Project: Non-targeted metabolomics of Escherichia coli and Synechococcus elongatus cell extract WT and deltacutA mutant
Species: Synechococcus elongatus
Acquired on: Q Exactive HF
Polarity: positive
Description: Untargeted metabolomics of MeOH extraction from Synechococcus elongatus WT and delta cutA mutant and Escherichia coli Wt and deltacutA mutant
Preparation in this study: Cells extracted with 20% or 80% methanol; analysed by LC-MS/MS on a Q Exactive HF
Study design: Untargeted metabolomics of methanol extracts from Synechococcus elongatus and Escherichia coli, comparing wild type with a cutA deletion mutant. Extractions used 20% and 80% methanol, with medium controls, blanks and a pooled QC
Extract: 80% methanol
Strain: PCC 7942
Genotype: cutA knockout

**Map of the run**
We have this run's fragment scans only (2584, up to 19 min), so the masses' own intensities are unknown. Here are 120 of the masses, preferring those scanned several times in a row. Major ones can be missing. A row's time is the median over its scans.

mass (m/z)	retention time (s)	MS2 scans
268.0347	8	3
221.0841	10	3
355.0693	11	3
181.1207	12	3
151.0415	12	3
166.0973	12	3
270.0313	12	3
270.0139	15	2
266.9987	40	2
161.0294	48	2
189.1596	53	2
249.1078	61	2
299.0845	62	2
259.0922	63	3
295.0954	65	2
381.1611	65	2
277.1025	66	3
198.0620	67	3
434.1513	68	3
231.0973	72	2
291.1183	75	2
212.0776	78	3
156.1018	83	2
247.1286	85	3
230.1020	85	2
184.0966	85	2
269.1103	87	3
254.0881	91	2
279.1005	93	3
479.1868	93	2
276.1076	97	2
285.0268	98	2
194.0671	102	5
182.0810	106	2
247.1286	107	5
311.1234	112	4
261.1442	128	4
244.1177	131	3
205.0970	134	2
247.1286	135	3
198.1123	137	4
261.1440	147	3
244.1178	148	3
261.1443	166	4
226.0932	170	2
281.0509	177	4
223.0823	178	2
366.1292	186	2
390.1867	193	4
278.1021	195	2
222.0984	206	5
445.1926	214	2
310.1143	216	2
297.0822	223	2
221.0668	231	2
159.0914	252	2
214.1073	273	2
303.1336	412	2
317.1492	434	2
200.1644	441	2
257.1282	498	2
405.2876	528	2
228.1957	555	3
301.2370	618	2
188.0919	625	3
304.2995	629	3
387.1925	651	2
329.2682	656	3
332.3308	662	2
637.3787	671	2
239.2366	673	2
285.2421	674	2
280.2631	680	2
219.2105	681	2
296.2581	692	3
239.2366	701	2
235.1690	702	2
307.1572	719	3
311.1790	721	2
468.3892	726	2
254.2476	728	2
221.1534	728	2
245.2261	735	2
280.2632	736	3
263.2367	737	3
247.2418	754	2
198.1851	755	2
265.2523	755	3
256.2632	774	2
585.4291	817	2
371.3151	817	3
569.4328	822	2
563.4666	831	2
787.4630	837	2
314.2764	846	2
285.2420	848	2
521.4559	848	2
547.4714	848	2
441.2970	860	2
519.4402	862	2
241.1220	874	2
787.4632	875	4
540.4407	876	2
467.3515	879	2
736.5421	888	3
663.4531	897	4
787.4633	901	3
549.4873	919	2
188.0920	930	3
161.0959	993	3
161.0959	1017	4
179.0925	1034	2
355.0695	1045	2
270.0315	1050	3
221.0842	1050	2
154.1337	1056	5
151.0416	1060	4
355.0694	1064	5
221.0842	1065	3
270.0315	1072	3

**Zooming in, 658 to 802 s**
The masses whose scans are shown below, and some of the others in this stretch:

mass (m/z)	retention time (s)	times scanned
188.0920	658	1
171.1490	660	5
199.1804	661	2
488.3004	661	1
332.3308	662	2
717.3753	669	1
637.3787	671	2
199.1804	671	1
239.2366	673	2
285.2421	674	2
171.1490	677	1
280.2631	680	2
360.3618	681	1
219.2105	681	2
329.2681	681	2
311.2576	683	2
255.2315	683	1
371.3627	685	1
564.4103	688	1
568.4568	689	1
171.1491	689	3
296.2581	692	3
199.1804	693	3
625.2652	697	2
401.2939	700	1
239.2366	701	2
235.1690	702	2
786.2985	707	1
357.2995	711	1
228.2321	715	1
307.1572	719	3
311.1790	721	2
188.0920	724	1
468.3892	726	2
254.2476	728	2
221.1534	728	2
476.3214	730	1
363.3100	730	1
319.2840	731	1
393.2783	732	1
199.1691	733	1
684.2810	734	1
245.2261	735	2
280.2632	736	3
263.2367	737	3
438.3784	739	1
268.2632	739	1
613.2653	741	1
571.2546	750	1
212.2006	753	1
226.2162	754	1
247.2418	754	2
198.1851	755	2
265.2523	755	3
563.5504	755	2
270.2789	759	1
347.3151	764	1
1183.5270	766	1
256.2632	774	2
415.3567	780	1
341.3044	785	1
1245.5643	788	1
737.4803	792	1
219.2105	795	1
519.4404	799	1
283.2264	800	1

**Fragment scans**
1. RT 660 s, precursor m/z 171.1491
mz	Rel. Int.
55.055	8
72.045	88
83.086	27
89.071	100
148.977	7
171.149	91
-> Likely formula C9H18N2O ([M+H]+, ion C9H19N2O+). (p = 0.91).
Ranked candidates for C9H18N2O [M+H]+:
  3-Cyclohexyl-1,1-dimethylurea, CN(C)C(=O)NC1CCCCC1 (28%)
  not listed (72%)
Peak assignments:
  55.055 C4H7+
  72.045 C3H6NO+
  83.086 C6H11+
  89.071 C3H9N2O+
  171.149 C9H19N2O+ (precursor)

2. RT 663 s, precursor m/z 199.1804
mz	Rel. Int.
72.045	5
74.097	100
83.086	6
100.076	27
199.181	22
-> Likely formula C11H22N2O ([M+H]+, ion C11H23N2O+). (p = 0.96). Likely class: Organic carbonic acids and derivatives.
Ranked candidates for C11H22N2O [M+H]+:
  3-cyclohexyl-1,1-diethylurea, CCN(CC)C(=O)NC1CCCCC1 (20%)
  not listed (80%)
Peak assignments:
  72.045 C3H6NO+
  74.097 C4H12N+
  83.086 C6H11+
  100.076 C5H10NO+
  199.181 C11H23N2O+ (precursor)

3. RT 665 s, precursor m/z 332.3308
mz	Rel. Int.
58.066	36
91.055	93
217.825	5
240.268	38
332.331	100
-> [M]+ of C23H42N: Benzyl-dimethyl-tetradecylammonium, CCCCCCCCCCCCCC[N+](C)(C)Cc1ccccc1, or an isomer much like it. (p = 0.96). Likely class: Benzene and substituted derivatives.
Peak assignments:
  58.066 C3H8N+
  91.055 C7H7+
  240.268 C16H34N+
  332.331 C23H42N+ (precursor)

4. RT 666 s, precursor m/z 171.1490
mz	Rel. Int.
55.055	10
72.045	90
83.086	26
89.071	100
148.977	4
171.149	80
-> Likely formula C9H18N2O ([M+H]+, ion C9H19N2O+). (p = 0.91).
Ranked candidates for C9H18N2O [M+H]+:
  3-Cyclohexyl-1,1-dimethylurea, CN(C)C(=O)NC1CCCCC1 (28%)
  not listed (72%)
Peak assignments:
  55.055 C4H7+
  72.045 C3H6NO+
  83.086 C6H11+
  89.071 C3H9N2O+
  171.149 C9H19N2O+ (precursor)

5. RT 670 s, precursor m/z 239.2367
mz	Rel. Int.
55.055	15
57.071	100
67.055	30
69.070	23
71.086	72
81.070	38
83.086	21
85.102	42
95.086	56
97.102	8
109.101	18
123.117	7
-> Ion formula C16H31O+; adduct and structure open. (p = 1.00). Likely class: Fatty Acyls.
Peak assignments:
  55.055 C4H7+
  57.071 C4H9+
  67.055 C5H7+
  69.070 C5H9+
  71.086 C5H11+
  81.070 C6H9+
  83.086 C6H11+
  85.102 C6H13+
  95.086 C7H11+
  97.102 C7H13+
  109.101 C8H13+
  123.117 C9H15+

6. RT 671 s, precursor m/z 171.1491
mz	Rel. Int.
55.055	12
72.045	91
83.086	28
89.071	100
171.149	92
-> Likely formula C9H18N2O ([M+H]+, ion C9H19N2O+). (p = 0.91).
Ranked candidates for C9H18N2O [M+H]+:
  3-Cyclohexyl-1,1-dimethylurea, CN(C)C(=O)NC1CCCCC1 (28%)
  not listed (72%)
Peak assignments:
  55.055 C4H7+
  72.045 C3H6NO+
  83.086 C6H11+
  89.071 C3H9N2O+
  171.149 C9H19N2O+ (precursor)

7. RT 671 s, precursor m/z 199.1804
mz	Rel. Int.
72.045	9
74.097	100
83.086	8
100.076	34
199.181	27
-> Likely formula C11H22N2O ([M+H]+, ion C11H23N2O+). (p = 0.96). Likely class: Organic carbonic acids and derivatives.
Ranked candidates for C11H22N2O [M+H]+:
  3-cyclohexyl-1,1-diethylurea, CCN(CC)C(=O)NC1CCCCC1 (20%)
  not listed (80%)
Peak assignments:
  72.045 C3H6NO+
  74.097 C4H12N+
  83.086 C6H11+
  100.076 C5H10NO+
  199.181 C11H23N2O+ (precursor)

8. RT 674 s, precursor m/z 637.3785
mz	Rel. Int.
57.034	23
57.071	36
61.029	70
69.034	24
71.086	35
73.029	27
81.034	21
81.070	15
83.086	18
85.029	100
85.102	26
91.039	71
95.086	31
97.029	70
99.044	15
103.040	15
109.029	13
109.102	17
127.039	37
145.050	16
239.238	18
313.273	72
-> Tentative composition C31H57O13+.
Peak assignments:
  57.034 C3H5O+
  57.071 C4H9+
  61.029 C2H5O2+
  69.034 C4H5O+
  71.086 C5H11+
  73.029 C3H5O2+
  81.034 C5H5O+
  81.070 C6H9+
  83.086 C6H11+
  85.029 C4H5O2+
  85.102 C6H13+
  91.039 C3H7O3+
  95.086 C7H11+
  97.029 C5H5O2+
  99.044 C5H7O2+
  103.040 C4H7O3+
  109.029 C6H5O2+
  109.102 C8H13+
  127.039 C6H7O3+
  145.050 C6H9O4+
  239.238 C16H31O+

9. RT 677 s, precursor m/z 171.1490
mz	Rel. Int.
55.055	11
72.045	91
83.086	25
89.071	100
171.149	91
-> Likely formula C9H18N2O ([M+H]+, ion C9H19N2O+). (p = 0.90).
Ranked candidates for C9H18N2O [M+H]+:
  3-Cyclohexyl-1,1-dimethylurea, CN(C)C(=O)NC1CCCCC1 (28%)
  not listed (72%)
Peak assignments:
  55.055 C4H7+
  72.045 C3H6NO+
  83.086 C6H11+
  89.071 C3H9N2O+
  171.149 C9H19N2O+ (precursor)

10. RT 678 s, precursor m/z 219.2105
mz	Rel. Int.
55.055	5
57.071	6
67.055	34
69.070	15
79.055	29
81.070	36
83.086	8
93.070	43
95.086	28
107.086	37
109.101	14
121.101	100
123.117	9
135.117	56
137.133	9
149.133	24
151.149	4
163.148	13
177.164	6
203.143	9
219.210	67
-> Ion formula C16H27+; adduct and structure open. (p = 1.00).
Peak assignments:
  55.055 C4H7+
  57.071 C4H9+
  67.055 C5H7+
  69.070 C5H9+
  79.055 C6H7+
  81.070 C6H9+
  83.086 C6H11+
  93.070 C7H9+
  95.086 C7H11+
  107.086 C8H11+
  109.101 C8H13+
  121.101 C9H13+
  123.117 C9H15+
  135.117 C10H15+
  137.133 C10H17+
  149.133 C11H17+
  151.149 C11H19+
  163.148 C12H19+
  177.164 C13H21+
  219.210 C16H27+ (precursor)

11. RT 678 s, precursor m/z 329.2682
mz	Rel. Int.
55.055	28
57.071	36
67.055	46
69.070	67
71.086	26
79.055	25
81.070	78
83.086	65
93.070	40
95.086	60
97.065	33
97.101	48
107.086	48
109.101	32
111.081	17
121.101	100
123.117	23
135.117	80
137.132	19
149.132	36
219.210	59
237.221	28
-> [M+H]+ of MG 16:1, C19H36O4. (p = 0.98).
Peak assignments:
  55.055 C4H7+
  57.071 C4H9+
  67.055 C5H7+
  69.070 C5H9+
  71.086 C5H11+
  79.055 C6H7+
  81.070 C6H9+
  83.086 C6H11+
  93.070 C7H9+
  95.086 C7H11+
  97.065 C6H9O+
  97.101 C7H13+
  107.086 C8H11+
  109.101 C8H13+
  111.081 C7H11O+
  121.101 C9H13+
  123.117 C9H15+
  135.117 C10H15+
  137.132 C10H17+
  149.132 C11H17+
  219.210 C16H27+

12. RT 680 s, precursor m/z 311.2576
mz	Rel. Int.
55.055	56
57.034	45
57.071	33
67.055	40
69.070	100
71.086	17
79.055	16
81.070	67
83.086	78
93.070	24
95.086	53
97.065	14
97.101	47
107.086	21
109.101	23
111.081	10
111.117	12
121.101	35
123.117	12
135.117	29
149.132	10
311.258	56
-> Ion formula C19H35O3+; adduct and structure open. (p = 1.00). Likely class: Glycerolipids.
Peak assignments:
  55.055 C4H7+
  57.034 C3H5O+
  57.071 C4H9+
  67.055 C5H7+
  69.070 C5H9+
  71.086 C5H11+
  79.055 C6H7+
  81.070 C6H9+
  83.086 C6H11+
  93.070 C7H9+
  95.086 C7H11+
  97.065 C6H9O+
  97.101 C7H13+
  107.086 C8H11+
  109.101 C8H13+
  111.081 C7H11O+
  111.117 C8H15+
  121.101 C9H13+
  123.117 C9H15+
  135.117 C10H15+
  149.132 C11H17+
  311.258 C19H35O3+ (precursor)

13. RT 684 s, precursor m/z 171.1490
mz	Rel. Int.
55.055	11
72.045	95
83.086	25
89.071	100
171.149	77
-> Likely formula C9H18N2O ([M+H]+, ion C9H19N2O+). (p = 0.91).
Ranked candidates for C9H18N2O [M+H]+:
  3-Cyclohexyl-1,1-dimethylurea, CN(C)C(=O)NC1CCCCC1 (28%)
  not listed (72%)
Peak assignments:
  55.055 C4H7+
  72.045 C3H6NO+
  83.086 C6H11+
  89.071 C3H9N2O+
  171.149 C9H19N2O+ (precursor)

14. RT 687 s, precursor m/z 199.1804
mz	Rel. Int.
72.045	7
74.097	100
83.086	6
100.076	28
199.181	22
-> Likely formula C11H22N2O ([M+H]+, ion C11H23N2O+). (p = 0.96). Likely class: Organic carbonic acids and derivatives.
Ranked candidates for C11H22N2O [M+H]+:
  3-cyclohexyl-1,1-diethylurea, CCN(CC)C(=O)NC1CCCCC1 (20%)
  not listed (80%)
Peak assignments:
  72.045 C3H6NO+
  74.097 C4H12N+
  83.086 C6H11+
  100.076 C5H10NO+
  199.181 C11H23N2O+ (precursor)

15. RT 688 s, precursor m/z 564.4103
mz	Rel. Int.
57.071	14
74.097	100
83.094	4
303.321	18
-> Low-mass fragments fit 74.097 C4H12N+. Formula candidates: C29H58NO9+ 0.23.

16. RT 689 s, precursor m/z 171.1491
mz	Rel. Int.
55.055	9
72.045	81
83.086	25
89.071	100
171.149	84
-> Likely formula C9H18N2O ([M+H]+, ion C9H19N2O+). (p = 0.91).
Ranked candidates for C9H18N2O [M+H]+:
  3-Cyclohexyl-1,1-dimethylurea, CN(C)C(=O)NC1CCCCC1 (28%)
  not listed (72%)
Peak assignments:
  55.055 C4H7+
  72.045 C3H6NO+
  83.086 C6H11+
  89.071 C3H9N2O+
  171.149 C9H19N2O+ (precursor)

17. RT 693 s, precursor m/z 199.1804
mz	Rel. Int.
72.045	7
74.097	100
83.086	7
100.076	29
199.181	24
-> Likely formula C11H22N2O ([M+H]+, ion C11H23N2O+). (p = 0.96). Likely class: Organic carbonic acids and derivatives.
Ranked candidates for C11H22N2O [M+H]+:
  3-cyclohexyl-1,1-diethylurea, CCN(CC)C(=O)NC1CCCCC1 (20%)
  not listed (80%)
Peak assignments:
  72.045 C3H6NO+
  74.097 C4H12N+
  83.086 C6H11+
  100.076 C5H10NO+
  199.181 C11H23N2O+ (precursor)

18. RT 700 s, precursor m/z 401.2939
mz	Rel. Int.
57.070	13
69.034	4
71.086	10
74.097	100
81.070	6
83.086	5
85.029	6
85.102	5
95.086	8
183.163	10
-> Low-mass fragments fit 95.086 C7H11+, 85.029 C4H5O2+, 81.070 C6H9+, 74.097 C4H12N+. Formula candidates: C28H37N2+ 0.10.

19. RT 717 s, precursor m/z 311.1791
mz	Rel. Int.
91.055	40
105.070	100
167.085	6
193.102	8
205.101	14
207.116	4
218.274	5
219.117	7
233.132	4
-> Formula candidates: C24H23+ 0.86. Under C24H23+: peaks explained: 219.117 C17H15+, 205.101 C16H13+, 193.102 C15H13+, 167.085 C13H11+, 105.070 C8H9+, 91.055 C7H7+.

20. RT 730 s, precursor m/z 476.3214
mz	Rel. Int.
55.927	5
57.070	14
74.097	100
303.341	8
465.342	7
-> Low-mass fragments fit 74.097 C4H12N+, 57.070 C4H9+. Formula candidates: C24H46NO8+ 0.54.

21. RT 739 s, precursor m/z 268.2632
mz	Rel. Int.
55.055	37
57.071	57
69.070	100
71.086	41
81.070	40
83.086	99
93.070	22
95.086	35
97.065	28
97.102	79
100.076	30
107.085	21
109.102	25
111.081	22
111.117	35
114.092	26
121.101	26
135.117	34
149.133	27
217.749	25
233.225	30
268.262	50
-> Formula candidates: C17H34NO+ 0.80. Under C17H34NO+: peaks explained: 135.117 C10H15+, 121.101 C9H13+, 114.092 C6H12NO+, 111.117 C8H15+, 111.081 C7H11O+, 109.102 C8H13+, 107.085 C8H11+, 100.076 C5H10NO+, 97.102 C7H13+, 97.065 C6H9O+, 95.086 C7H11+, 93.070 C7H9+, 83.086 C6H11+, 81.070 C6H9+, 71.086 C5H11+, 69.070 C5H9+, 57.071 C4H9+, 55.055 C4H7+.

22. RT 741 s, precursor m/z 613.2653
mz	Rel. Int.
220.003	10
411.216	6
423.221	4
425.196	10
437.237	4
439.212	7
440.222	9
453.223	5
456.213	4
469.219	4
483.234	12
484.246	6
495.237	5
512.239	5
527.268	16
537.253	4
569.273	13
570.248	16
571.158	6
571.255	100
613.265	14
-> Mass differences fit C2H2O to 571.255, C3H2O3 to 527.268.

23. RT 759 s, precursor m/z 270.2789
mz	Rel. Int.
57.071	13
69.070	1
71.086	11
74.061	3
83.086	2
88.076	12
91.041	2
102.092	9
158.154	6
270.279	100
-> Tentatively Heptadecanamide, CCCCCCCCCCCCCCCCC(N)=O or a related isomer (C17H35NO, [M+H]+). (p = 0.57). Likely class: Fatty Acyls.
Peak assignments:
  57.071 C4H9+
  69.070 C5H9+
  71.086 C5H11+
  74.061 C3H8NO+
  83.086 C6H11+
  88.076 C4H10NO+
  102.092 C5H12NO+
  158.154 C9H20NO+
  270.279 C17H36NO+ (precursor)

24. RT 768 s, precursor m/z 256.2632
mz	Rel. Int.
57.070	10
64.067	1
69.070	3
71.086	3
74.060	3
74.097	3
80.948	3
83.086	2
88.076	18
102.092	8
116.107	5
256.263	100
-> Likely Palmitamide, CCCCCCCCCCCCCCCC(N)=O or a close isomer (C16H33NO, [M+H]+). (p = 0.86). Likely class: Fatty Acyls.
Peak assignments:
  57.070 C4H9+
  69.070 C5H9+
  71.086 C5H11+
  74.060 C3H8NO+
  74.097 C4H12N+
  83.086 C6H11+
  88.076 C4H10NO+
  102.092 C5H12NO+
  116.107 C6H14NO+
  256.263 C16H34NO+ (precursor)

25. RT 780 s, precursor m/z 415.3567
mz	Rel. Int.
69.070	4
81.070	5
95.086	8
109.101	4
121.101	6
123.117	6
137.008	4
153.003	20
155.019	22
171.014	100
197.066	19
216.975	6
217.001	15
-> Tentative composition C28H47O2+. The call may need more than this one scan. Much of the strong signal is not assigned to this ion.

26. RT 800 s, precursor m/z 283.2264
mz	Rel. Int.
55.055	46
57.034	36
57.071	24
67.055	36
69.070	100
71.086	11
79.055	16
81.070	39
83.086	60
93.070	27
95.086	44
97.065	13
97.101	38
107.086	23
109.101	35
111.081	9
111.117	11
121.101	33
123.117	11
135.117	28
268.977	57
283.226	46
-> Likely formula C17H32O4 ([M+H-H2O]+, ion C17H31O3+). (p = 0.81). Likely class: Glycerolipids.
Peak assignments:
  55.055 C4H7+
  57.034 C3H5O+
  57.071 C4H9+
  67.055 C5H7+
  69.070 C5H9+
  71.086 C5H11+
  79.055 C6H7+
  81.070 C6H9+
  83.086 C6H11+
  93.070 C7H9+
  95.086 C7H11+
  97.065 C6H9O+
  97.101 C7H13+
  107.086 C8H11+
  109.101 C8H13+
  111.081 C7H11O+
  111.117 C8H15+
  121.101 C9H13+
  123.117 C9H15+
  135.117 C10H15+
  283.226 C17H31O3+ (precursor)

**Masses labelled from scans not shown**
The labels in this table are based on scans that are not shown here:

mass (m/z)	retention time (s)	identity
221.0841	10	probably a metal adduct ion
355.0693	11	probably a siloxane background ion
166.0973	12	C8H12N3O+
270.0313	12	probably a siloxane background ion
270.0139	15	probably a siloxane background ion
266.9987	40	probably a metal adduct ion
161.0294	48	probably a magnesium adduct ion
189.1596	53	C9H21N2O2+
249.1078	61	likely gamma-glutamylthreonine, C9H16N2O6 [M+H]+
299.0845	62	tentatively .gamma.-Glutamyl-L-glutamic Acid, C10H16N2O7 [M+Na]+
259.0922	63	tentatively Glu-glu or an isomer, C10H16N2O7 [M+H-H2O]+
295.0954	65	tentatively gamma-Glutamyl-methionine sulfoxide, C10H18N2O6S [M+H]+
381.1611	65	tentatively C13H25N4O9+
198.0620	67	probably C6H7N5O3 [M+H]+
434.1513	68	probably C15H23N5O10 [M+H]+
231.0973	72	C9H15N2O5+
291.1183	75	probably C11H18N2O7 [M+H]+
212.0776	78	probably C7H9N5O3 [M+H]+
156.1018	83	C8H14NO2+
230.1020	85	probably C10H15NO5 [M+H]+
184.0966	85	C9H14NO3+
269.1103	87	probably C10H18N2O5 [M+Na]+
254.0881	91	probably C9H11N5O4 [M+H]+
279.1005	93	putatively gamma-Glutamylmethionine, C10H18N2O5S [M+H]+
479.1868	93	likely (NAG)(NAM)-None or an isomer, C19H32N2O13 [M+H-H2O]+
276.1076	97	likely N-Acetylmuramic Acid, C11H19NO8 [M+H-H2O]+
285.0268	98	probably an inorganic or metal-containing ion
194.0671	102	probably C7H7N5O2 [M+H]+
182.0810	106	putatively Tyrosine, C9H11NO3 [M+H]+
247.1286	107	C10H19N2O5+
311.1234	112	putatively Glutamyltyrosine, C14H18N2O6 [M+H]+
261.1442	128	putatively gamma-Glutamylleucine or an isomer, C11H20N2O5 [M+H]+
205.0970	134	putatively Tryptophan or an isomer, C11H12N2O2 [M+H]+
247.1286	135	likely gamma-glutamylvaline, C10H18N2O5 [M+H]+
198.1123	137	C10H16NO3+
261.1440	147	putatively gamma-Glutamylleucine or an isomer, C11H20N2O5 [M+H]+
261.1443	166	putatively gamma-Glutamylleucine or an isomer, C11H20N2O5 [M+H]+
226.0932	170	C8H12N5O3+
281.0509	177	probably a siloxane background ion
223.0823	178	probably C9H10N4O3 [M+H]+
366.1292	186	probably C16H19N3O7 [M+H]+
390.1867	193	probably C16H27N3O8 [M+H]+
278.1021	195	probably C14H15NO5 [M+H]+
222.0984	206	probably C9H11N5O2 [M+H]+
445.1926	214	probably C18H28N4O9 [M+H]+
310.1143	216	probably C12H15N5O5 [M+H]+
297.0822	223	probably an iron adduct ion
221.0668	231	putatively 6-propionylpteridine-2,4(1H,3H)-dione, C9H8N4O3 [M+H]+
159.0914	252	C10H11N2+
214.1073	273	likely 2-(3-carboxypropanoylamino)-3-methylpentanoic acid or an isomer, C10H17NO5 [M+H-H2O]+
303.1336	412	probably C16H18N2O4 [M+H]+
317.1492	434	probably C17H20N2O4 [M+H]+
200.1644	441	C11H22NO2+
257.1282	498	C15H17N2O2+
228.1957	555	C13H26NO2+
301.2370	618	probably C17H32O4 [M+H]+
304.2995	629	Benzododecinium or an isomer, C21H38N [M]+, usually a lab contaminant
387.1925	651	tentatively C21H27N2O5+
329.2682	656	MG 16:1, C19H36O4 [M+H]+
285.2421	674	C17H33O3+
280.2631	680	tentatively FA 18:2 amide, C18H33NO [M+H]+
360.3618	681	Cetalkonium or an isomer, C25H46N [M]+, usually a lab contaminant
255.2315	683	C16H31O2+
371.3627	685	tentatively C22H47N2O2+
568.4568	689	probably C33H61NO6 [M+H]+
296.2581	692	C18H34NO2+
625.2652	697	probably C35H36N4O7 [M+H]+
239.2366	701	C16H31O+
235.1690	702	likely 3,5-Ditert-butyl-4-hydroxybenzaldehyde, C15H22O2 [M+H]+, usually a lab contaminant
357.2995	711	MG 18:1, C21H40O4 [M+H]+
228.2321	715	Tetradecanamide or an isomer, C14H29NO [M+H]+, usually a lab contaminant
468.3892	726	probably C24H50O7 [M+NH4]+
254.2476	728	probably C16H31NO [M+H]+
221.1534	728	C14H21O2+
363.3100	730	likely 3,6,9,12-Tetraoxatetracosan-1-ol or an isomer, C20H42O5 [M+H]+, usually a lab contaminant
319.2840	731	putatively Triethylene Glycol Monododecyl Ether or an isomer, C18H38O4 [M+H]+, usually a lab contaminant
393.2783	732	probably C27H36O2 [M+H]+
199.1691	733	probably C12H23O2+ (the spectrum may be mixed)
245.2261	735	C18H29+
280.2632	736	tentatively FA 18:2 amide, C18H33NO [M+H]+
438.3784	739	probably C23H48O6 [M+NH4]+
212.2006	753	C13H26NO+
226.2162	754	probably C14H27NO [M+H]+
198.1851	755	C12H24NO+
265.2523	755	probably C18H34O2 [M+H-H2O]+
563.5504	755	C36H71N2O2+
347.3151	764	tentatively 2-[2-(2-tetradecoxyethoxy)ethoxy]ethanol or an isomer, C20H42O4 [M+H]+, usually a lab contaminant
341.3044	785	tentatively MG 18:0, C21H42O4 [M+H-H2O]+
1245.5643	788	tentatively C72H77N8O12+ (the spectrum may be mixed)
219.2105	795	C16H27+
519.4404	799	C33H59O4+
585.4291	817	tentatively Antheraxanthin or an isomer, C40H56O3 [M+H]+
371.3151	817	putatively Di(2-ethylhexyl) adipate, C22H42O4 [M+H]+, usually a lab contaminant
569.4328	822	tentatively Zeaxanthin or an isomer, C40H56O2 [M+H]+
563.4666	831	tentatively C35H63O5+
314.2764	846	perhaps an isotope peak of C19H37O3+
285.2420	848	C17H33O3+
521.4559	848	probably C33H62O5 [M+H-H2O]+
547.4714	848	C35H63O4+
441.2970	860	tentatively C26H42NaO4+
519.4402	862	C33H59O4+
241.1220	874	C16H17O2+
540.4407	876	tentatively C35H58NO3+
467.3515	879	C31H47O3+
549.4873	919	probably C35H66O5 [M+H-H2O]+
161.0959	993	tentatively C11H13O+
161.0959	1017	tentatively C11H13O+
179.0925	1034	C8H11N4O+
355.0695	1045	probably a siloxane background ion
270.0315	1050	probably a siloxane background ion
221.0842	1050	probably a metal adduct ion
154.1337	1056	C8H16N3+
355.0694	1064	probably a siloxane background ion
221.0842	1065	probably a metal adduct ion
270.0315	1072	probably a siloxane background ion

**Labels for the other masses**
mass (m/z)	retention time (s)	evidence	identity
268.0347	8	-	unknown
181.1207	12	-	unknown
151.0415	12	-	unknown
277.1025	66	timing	probably [M+H]+ of the molecule that gives 299.0845 (tentatively .gamma.-Glutamyl-L-glutamic Acid)
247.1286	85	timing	probably [M+NH4]+ of the molecule that gives 230.1020 (C10H15NO5)
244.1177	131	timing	probably [M+H-NH3]+ of the molecule that gives 261.1442 (putatively gamma-Glutamylleucine or an isomer)
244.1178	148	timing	probably [M+H-NH3]+ of the molecule that gives 261.1440 (putatively gamma-Glutamylleucine or an isomer)
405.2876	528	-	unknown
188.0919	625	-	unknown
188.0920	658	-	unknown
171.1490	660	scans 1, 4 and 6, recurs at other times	probably C9H18N2O [M+H]+ (perhaps background, or a peak's tail)
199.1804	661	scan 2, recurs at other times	probably C11H22N2O [M+H]+ (perhaps background, or a peak's tail)
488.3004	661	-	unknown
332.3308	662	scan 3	Benzyl-dimethyl-tetradecylammonium or an isomer, C23H42N [M]+, usually a lab contaminant
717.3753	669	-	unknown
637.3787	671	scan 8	tentatively C31H57O13+
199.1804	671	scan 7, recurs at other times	probably C11H22N2O [M+H]+ (perhaps background, or a peak's tail)
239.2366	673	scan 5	C16H31O+
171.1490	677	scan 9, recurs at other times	probably C9H18N2O [M+H]+ (perhaps background, or a peak's tail)
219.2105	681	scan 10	C16H27+
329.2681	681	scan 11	MG 16:1, C19H36O4 [M+H]+
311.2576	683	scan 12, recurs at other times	C19H35O3+ (perhaps background, or a peak's tail)
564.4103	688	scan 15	unknown
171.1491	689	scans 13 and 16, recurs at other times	probably C9H18N2O [M+H]+ (perhaps background, or a peak's tail)
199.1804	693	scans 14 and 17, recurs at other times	probably C11H22N2O [M+H]+ (perhaps background, or a peak's tail)
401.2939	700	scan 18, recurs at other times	unknown (perhaps background, or a peak's tail)
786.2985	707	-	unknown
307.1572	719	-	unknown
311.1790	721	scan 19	unknown
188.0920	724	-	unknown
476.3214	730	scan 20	unknown
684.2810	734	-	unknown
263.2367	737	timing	probably [M+H-NH3]+ of the molecule that gives 280.2632 (tentatively FA 18:2 amide)
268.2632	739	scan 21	unknown
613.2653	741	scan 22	unknown
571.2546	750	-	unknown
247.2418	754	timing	probably [M+H-2H2O]+ of the molecule that gives 265.2523 (C18H34O2)
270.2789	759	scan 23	tentatively Heptadecanamide or an isomer, C17H35NO [M+H]+, usually a lab contaminant
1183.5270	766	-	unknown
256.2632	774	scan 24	likely Palmitamide or an isomer, C16H33NO [M+H]+, usually a lab contaminant
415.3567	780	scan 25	tentatively C28H47O2+ (the spectrum may be mixed)
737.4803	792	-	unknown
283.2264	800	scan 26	probably C17H32O4 [M+H-H2O]+
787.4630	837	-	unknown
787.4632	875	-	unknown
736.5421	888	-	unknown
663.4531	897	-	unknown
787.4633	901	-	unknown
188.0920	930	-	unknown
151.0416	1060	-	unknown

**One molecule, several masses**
- At 62 s, 2 masses probably come from one molecule, tentatively .gamma.-Glutamyl-L-glutamic Acid (C10H16N2O7): 299.0845 [M+Na]+ and 277.1025 [M+H]+.
- At 85 s, 2 masses probably come from one molecule, C10H15NO5: 230.1020 [M+H]+ and 247.1286 [M+NH4]+.
- At 128 s, 2 masses probably come from one molecule, putatively gamma-Glutamylleucine or an isomer (C11H20N2O5): 261.1442 [M+H]+ and 244.1177 [M+H-NH3]+.
- At 147 s, 2 masses probably come from one molecule, putatively gamma-Glutamylleucine or an isomer (C11H20N2O5): 261.1440 [M+H]+ and 244.1178 [M+H-NH3]+.
- At 736 s, 2 masses probably come from one molecule, tentatively FA 18:2 amide (C18H33NO): 280.2632 [M+H]+ and 263.2367 [M+H-NH3]+.
- At 755 s, 2 masses probably come from one molecule, C18H34O2: 265.2523 [M+H-H2O]+ and 247.2418 [M+H-2H2O]+.